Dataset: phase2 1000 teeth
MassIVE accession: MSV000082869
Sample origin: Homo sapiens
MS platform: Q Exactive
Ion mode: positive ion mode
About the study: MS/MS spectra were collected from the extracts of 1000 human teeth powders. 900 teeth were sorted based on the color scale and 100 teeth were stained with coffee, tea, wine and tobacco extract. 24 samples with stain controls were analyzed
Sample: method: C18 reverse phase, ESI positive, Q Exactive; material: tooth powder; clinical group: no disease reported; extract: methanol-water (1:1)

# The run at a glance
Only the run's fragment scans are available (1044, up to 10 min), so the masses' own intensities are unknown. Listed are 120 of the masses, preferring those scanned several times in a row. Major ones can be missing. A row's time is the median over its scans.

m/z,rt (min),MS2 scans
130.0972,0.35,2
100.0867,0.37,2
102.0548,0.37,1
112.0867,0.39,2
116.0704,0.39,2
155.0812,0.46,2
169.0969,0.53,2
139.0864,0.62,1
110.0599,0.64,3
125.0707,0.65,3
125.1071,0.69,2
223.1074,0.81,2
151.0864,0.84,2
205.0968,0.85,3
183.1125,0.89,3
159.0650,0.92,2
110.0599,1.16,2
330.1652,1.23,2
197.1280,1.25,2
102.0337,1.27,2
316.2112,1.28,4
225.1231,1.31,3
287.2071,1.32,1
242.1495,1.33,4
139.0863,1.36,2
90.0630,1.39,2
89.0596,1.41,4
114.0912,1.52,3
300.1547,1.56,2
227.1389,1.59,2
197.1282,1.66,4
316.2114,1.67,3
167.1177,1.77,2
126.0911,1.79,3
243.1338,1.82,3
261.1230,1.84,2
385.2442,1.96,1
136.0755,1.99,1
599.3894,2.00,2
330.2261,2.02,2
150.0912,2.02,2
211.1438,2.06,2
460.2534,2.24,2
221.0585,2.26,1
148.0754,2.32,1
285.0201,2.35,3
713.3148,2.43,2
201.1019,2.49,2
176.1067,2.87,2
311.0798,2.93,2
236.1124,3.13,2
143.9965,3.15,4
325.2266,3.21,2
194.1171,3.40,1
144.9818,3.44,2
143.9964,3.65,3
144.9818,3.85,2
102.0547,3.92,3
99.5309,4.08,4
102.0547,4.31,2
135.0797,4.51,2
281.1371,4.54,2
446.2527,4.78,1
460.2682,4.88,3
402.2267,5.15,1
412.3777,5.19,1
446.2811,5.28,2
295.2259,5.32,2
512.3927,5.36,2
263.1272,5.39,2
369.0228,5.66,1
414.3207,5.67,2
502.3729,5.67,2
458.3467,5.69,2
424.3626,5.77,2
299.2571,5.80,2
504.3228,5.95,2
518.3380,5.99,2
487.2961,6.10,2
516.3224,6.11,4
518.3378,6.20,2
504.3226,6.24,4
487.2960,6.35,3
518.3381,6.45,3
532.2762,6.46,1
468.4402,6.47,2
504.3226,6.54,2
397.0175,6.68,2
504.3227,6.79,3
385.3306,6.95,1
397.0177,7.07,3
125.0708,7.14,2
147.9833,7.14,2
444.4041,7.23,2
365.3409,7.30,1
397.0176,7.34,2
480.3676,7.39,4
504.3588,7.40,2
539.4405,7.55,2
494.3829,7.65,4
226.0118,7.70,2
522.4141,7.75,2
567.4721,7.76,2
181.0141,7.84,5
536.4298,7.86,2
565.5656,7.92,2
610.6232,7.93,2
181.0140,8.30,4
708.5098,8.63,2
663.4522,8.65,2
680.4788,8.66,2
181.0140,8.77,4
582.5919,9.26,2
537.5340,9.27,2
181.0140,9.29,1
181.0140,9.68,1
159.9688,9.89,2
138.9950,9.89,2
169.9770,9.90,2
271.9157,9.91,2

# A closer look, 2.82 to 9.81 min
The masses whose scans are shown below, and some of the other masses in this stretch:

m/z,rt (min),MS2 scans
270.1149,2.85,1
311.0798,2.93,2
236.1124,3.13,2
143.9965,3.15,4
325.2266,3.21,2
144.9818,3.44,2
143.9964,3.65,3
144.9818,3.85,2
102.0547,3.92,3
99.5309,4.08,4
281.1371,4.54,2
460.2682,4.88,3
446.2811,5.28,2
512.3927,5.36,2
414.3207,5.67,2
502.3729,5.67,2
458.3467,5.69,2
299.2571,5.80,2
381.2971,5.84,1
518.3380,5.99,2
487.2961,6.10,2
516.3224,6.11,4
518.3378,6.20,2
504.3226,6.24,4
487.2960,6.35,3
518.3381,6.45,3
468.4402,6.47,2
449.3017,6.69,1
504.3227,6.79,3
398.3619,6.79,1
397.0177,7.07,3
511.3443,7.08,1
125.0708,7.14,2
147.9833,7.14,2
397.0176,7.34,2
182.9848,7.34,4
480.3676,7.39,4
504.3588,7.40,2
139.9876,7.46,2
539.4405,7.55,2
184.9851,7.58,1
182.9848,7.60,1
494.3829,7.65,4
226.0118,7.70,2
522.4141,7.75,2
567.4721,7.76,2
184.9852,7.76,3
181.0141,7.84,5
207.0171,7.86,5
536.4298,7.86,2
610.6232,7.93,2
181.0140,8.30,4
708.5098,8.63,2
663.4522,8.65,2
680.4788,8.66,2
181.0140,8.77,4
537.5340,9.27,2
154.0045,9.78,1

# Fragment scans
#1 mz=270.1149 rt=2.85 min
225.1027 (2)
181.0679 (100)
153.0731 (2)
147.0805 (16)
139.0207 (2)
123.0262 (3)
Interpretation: Ranked ion formulas (unconfirmed): C13H20NO3S+ 0.86. If right, neutral C13H19NO3S, [M+H]+. If C13H20NO3S+: assigned ions: 181.0679 C10H13OS+, 147.0805 C10H11O+.

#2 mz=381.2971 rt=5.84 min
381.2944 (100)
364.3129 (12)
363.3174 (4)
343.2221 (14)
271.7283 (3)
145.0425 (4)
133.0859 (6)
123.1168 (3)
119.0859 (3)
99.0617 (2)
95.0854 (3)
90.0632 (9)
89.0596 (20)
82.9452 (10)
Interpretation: By mass alone: 133.0859 C6H13O3+, 123.1168 C9H15+, 119.0859 C9H11+, 95.0854 C7H11+, 89.0596 C4H9O2+. Possible markers: 133.0859 (polyethylene glycol unit), 89.0596 (polyethylene glycol unit).

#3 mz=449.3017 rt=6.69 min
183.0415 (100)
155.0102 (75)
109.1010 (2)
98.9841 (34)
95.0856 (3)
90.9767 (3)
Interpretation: Ion formula probably C23H46O6P+. Another ion of the same compound would help confirm this. Confidence 0.74.
Peaks:
  98.9841 = H4O4P+
  155.0102 = C3H8O5P+
  183.0415 = C5H12O5P+

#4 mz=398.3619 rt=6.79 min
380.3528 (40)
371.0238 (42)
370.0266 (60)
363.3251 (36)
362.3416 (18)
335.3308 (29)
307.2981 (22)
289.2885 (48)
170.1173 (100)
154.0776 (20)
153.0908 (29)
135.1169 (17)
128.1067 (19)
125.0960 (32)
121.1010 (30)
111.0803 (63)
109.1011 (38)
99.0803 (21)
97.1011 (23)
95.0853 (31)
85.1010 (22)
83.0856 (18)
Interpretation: C24H48NO3+; most likely C24H47NO3 as [M+H]+. No structure assigned. Confidence 0.78.
Peaks:
  83.0856 = C6H11+
  85.1010 = C6H13+
  95.0853 = C7H11+
  97.1011 = C7H13+
  99.0803 = C6H11O+
  109.1011 = C8H13+
  111.0803 = C7H11O+
  121.1010 = C9H13+
  125.0960 = C8H13O+
  128.1067 = C7H14NO+
  135.1169 = C10H15+
  153.0908 = C9H13O2+
  170.1173 = C9H16NO2+
  289.2885 = C21H37+
  307.2981 = C21H39O+ (C3H9NO2 lost)
  335.3308 = C23H43O+ (CH5NO2 lost)
  362.3416 = C24H44NO+ (2 H2O lost)
  363.3251 = C24H43O2+ (H2O + NH3 lost)
  380.3528 = C24H46NO2+ (H2O lost)

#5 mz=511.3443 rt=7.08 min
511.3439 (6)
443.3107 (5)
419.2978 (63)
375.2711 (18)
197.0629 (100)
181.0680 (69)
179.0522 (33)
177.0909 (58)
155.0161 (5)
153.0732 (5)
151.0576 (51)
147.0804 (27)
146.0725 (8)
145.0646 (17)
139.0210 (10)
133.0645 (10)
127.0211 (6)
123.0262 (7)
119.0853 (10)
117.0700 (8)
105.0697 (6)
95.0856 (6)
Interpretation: By mass alone: 119.0853 C9H11+, 117.0700 C9H9+, 105.0697 C8H9+, 95.0856 C7H11+. Ranked ion formulas (unconfirmed): C29H51O5S+ 0.47.

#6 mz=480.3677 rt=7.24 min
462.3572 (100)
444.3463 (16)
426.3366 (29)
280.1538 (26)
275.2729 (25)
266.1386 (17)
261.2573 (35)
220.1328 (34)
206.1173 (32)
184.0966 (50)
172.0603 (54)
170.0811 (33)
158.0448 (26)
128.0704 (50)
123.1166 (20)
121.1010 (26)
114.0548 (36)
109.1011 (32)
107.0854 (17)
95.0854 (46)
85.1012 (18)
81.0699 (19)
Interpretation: C28H50NO5+; most likely C28H49NO5 as [M+H]+. No structure assigned. Confidence 0.86.
Peaks:
  81.0699 = C6H9+
  85.1012 = C6H13+
  95.0854 = C7H11+
  107.0854 = C8H11+
  109.1011 = C8H13+
  114.0548 = C5H8NO2+
  121.1010 = C9H13+
  123.1166 = C9H15+
  128.0704 = C6H10NO2+
  158.0448 = C6H8NO4+
  170.0811 = C8H12NO3+
  172.0603 = C7H10NO4+
  184.0966 = C9H14NO3+
  206.1173 = C12H16NO2+
  220.1328 = C13H18NO2+
  261.2573 = C19H33+
  266.1386 = C14H20NO4+
  275.2729 = C20H35+
  280.1538 = C15H22NO4+
  426.3366 = C28H44NO2+ (3 H2O lost)
  444.3463 = C28H46NO3+ (2 H2O lost)
  462.3572 = C28H48NO4+ (H2O lost)

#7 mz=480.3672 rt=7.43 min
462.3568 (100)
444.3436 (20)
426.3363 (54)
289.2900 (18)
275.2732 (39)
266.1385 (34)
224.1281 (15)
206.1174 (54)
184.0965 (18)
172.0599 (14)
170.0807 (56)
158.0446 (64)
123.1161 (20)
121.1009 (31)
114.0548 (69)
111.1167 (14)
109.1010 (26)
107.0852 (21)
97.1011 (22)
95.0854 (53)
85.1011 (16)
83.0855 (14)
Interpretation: C28H50NO5+; most likely C28H49NO5 as [M+H]+. No structure assigned. Confidence 0.85.
Peaks:
  83.0855 = C6H11+
  85.1011 = C6H13+
  95.0854 = C7H11+
  97.1011 = C7H13+
  107.0852 = C8H11+
  109.1010 = C8H13+
  111.1167 = C8H15+
  114.0548 = C5H8NO2+
  121.1009 = C9H13+
  123.1161 = C9H15+
  158.0446 = C6H8NO4+
  170.0807 = C8H12NO3+
  172.0599 = C7H10NO4+
  184.0965 = C9H14NO3+
  206.1174 = C12H16NO2+
  224.1281 = C12H18NO3+
  266.1385 = C14H20NO4+
  275.2732 = C20H35+
  426.3363 = C28H44NO2+ (3 H2O lost)
  462.3568 = C28H48NO4+ (H2O lost)

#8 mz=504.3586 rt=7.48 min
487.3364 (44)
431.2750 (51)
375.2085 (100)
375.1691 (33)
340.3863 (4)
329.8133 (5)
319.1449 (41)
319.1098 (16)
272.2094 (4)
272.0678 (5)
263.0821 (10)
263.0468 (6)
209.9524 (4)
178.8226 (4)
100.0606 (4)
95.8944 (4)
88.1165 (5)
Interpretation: Ion formula probably C30H51NO3P+. Another ion of the same compound would help confirm this.

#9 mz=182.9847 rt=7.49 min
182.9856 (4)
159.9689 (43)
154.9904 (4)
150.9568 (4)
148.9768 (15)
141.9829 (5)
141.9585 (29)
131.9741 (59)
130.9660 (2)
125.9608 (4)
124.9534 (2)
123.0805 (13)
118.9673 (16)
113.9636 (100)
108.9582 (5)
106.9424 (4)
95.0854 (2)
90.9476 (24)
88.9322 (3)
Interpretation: Reads as inorganic or metal-containing ion. Confidence 0.80.

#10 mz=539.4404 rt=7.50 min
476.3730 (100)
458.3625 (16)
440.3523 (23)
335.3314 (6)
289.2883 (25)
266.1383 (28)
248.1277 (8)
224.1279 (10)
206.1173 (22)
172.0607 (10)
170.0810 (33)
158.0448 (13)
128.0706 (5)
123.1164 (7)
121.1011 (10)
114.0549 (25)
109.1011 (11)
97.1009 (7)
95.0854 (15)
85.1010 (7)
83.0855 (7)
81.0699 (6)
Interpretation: C31H59N2O5+; most likely C31H55NO5 as [M+NH4]+. No structure assigned. Confidence 0.79.
Peaks:
  81.0699 = C6H9+
  83.0855 = C6H11+
  85.1010 = C6H13+
  95.0854 = C7H11+
  97.1009 = C7H13+
  109.1011 = C8H13+
  114.0549 = C5H8NO2+
  121.1011 = C9H13+
  123.1164 = C9H15+
  128.0706 = C6H10NO2+
  158.0448 = C6H8NO4+
  170.0810 = C8H12NO3+
  172.0607 = C7H10NO4+
  206.1173 = C12H16NO2+
  224.1279 = C12H18NO3+
  248.1277 = C14H18NO3+
  266.1383 = C14H20NO4+
  289.2883 = C21H37+
  335.3314 = C23H43O+
  440.3523 = C29H46NO2+
  458.3625 = C29H48NO3+
  476.3730 = C29H50NO4+

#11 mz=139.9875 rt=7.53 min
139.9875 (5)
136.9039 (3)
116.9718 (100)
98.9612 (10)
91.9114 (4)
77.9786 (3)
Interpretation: Reads as inorganic or metal-containing ion. Confidence 0.65.

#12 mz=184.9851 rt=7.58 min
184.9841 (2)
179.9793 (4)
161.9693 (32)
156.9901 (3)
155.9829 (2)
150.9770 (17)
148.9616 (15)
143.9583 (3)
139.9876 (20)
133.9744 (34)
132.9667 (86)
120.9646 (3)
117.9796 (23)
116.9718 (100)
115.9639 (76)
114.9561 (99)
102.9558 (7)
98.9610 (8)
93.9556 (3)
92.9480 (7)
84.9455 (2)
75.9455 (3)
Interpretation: Reads as inorganic or metal-containing ion. Confidence 0.80.

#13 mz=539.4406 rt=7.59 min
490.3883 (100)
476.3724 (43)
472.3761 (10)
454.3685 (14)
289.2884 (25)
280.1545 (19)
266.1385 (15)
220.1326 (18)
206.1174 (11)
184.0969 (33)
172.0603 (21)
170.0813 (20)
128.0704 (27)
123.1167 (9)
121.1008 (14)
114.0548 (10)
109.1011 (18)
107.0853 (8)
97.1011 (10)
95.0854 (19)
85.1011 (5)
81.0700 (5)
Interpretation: C31H59N2O5+; most likely C31H55NO5 as [M+NH4]+. No structure assigned. Confidence 0.74.
Peaks:
  81.0700 = C6H9+
  85.1011 = C6H13+
  95.0854 = C7H11+
  97.1011 = C7H13+
  107.0853 = C8H11+
  109.1011 = C8H13+
  114.0548 = C5H8NO2+
  121.1008 = C9H13+
  123.1167 = C9H15+
  128.0704 = C6H10NO2+
  170.0813 = C8H12NO3+
  172.0603 = C7H10NO4+
  184.0969 = C9H14NO3+
  206.1174 = C12H16NO2+
  220.1326 = C13H18NO2+
  266.1385 = C14H20NO4+
  280.1545 = C15H22NO4+
  289.2884 = C21H37+
  454.3685 = C30H48NO2+
  472.3761 = C30H50NO3+
  476.3724 = C29H50NO4+
  490.3883 = C30H52NO4+

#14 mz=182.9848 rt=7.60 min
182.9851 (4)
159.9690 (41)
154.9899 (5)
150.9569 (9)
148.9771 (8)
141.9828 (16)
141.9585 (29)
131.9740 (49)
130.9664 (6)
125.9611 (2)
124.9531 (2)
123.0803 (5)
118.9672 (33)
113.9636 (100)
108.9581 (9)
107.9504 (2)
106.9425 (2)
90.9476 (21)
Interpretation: Probably not a sample metabolite as such: iron adduct ion, FeC5H7N2O2+. This scan alone may not settle the call. Confidence 0.89.

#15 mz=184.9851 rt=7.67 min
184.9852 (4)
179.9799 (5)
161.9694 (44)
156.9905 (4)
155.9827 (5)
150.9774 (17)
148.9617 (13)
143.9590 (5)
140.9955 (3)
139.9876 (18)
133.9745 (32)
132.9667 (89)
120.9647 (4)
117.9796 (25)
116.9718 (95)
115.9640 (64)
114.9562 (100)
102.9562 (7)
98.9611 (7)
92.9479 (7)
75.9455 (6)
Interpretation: Reads as inorganic or metal-containing ion. Confidence 0.80.

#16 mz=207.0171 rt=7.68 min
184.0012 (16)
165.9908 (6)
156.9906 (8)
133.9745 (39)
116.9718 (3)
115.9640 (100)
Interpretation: Reads as inorganic or metal-containing ion. This scan alone may not settle the call. Confidence 0.78.

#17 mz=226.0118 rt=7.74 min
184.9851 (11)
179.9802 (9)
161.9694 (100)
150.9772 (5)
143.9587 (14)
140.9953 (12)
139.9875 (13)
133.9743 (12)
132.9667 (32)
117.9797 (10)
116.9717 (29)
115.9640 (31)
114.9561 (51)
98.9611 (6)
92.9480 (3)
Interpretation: Reads as inorganic or metal-containing ion. Confidence 0.80.

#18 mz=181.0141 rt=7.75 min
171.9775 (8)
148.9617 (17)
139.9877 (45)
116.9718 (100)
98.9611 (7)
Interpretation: Reads as inorganic or metal-containing ion. Confidence 0.80.

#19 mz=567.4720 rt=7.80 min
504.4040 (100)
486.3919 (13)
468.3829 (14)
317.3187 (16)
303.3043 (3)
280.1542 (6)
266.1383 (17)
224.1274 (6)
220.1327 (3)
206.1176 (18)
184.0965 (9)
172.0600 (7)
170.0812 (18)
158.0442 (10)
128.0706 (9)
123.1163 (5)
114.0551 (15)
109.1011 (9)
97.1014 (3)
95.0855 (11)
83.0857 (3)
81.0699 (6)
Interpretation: C33H63N2O5+; most likely C33H59NO5 as [M+NH4]+. No structure assigned. Confidence 0.85.
Peaks:
  81.0699 = C6H9+
  95.0855 = C7H11+
  109.1011 = C8H13+
  114.0551 = C5H8NO2+
  123.1163 = C9H15+
  128.0706 = C6H10NO2+
  158.0442 = C6H8NO4+
  170.0812 = C8H12NO3+
  172.0600 = C7H10NO4+
  184.0965 = C9H14NO3+
  206.1176 = C12H16NO2+
  224.1274 = C12H18NO3+
  266.1383 = C14H20NO4+
  280.1542 = C15H22NO4+
  317.3187 = C23H41+
  468.3829 = C31H50NO2+
  486.3919 = C31H52NO3+
  504.4040 = C31H54NO4+

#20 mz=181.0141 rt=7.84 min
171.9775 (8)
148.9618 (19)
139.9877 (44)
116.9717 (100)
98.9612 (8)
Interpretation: Reads as inorganic or metal-containing ion. Confidence 0.80.

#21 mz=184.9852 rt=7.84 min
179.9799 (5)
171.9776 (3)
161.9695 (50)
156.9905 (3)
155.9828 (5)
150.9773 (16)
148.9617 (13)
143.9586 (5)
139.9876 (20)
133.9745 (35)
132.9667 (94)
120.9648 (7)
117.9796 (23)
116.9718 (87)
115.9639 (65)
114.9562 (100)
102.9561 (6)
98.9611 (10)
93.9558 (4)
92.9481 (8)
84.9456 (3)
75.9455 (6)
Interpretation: Reads as inorganic or metal-containing ion. Confidence 0.80.

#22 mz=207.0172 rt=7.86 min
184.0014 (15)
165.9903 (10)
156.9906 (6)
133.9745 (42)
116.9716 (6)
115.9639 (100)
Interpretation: Reads as inorganic or metal-containing ion. This scan alone may not settle the call. Confidence 0.78.

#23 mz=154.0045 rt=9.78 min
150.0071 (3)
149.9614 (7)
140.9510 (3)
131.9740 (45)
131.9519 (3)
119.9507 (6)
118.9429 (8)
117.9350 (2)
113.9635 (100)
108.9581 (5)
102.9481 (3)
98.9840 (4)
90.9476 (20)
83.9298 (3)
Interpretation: Reads as inorganic or metal-containing ion. Confidence 0.80.

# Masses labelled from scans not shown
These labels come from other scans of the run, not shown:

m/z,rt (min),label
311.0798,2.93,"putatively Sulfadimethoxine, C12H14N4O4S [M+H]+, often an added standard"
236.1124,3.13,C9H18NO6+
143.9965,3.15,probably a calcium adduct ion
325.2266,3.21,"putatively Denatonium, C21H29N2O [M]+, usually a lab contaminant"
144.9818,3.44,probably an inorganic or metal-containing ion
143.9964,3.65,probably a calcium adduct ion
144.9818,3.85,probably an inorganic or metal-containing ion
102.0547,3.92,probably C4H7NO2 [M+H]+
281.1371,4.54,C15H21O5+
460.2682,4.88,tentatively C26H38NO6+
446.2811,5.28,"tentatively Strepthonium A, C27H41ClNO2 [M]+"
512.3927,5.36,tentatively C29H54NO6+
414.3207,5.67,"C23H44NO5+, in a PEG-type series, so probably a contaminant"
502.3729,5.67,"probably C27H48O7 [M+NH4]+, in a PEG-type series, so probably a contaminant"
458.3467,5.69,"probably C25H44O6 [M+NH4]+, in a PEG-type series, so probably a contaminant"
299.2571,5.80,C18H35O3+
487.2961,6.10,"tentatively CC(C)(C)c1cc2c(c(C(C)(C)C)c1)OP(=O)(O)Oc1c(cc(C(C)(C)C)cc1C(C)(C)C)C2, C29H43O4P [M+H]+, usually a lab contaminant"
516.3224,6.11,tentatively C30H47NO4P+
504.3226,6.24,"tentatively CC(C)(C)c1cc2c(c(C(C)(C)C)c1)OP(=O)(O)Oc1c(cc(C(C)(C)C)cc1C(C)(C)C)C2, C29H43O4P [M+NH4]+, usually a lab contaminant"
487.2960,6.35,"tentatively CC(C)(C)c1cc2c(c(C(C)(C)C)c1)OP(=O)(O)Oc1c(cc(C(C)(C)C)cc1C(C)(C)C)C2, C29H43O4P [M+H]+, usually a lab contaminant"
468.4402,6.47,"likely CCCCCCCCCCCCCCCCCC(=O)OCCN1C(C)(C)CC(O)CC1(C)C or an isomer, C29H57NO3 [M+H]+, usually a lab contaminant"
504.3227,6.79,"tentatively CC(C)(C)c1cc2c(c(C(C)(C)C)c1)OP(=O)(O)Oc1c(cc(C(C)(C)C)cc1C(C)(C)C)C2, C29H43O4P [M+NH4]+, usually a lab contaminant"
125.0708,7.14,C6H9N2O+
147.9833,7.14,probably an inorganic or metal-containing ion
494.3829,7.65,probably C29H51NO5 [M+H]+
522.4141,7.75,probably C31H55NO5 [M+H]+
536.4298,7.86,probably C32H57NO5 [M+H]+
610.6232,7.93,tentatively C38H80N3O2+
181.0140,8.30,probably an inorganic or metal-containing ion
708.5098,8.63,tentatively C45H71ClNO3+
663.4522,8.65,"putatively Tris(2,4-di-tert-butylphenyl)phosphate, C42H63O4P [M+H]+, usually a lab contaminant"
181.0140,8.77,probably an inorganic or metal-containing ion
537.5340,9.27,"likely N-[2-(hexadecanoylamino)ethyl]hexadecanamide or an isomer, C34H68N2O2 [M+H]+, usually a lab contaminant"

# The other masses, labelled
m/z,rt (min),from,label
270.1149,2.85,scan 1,no label
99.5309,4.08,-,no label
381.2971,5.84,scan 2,no label
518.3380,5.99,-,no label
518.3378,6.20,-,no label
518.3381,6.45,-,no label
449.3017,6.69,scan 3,tentatively C23H46O6P+
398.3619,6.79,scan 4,probably C24H47NO3 [M+H]+
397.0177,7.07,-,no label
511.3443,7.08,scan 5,no label
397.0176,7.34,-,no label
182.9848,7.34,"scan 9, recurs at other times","probably an inorganic or metal-containing ion (perhaps background, or a peak's tail)"
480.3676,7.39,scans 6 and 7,probably C28H49NO5 [M+H]+
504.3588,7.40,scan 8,tentatively C30H51NO3P+
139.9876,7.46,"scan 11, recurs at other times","probably an inorganic or metal-containing ion (perhaps background, or a peak's tail)"
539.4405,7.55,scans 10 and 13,probably C31H55NO5 [M+NH4]+
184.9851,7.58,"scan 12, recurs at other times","probably an inorganic or metal-containing ion (perhaps background, or a peak's tail)"
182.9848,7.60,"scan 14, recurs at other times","probably an iron adduct ion (perhaps background, or a peak's tail)"
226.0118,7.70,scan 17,probably an inorganic or metal-containing ion
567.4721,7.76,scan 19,probably C33H59NO5 [M+NH4]+
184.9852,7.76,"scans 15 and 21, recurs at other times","probably an inorganic or metal-containing ion (perhaps background, or a peak's tail)"
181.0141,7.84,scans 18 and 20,probably an inorganic or metal-containing ion
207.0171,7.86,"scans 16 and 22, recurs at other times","probably an inorganic or metal-containing ion (perhaps background, or a peak's tail)"
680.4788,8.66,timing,"probably [M+NH4]+ of the molecule that gives 663.4522 (putatively Tris(2,4-di-tert-butylphenyl)phosphate), usually a lab contaminant"
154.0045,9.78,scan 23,probably an inorganic or metal-containing ion

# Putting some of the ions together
- At 8.65 min, 2 masses probably come from one molecule, putatively Tris(2,4-di-tert-butylphenyl)phosphate (C42H63O4P), usually a lab contaminant: 663.4522 [M+H]+ and 680.4788 [M+NH4]+.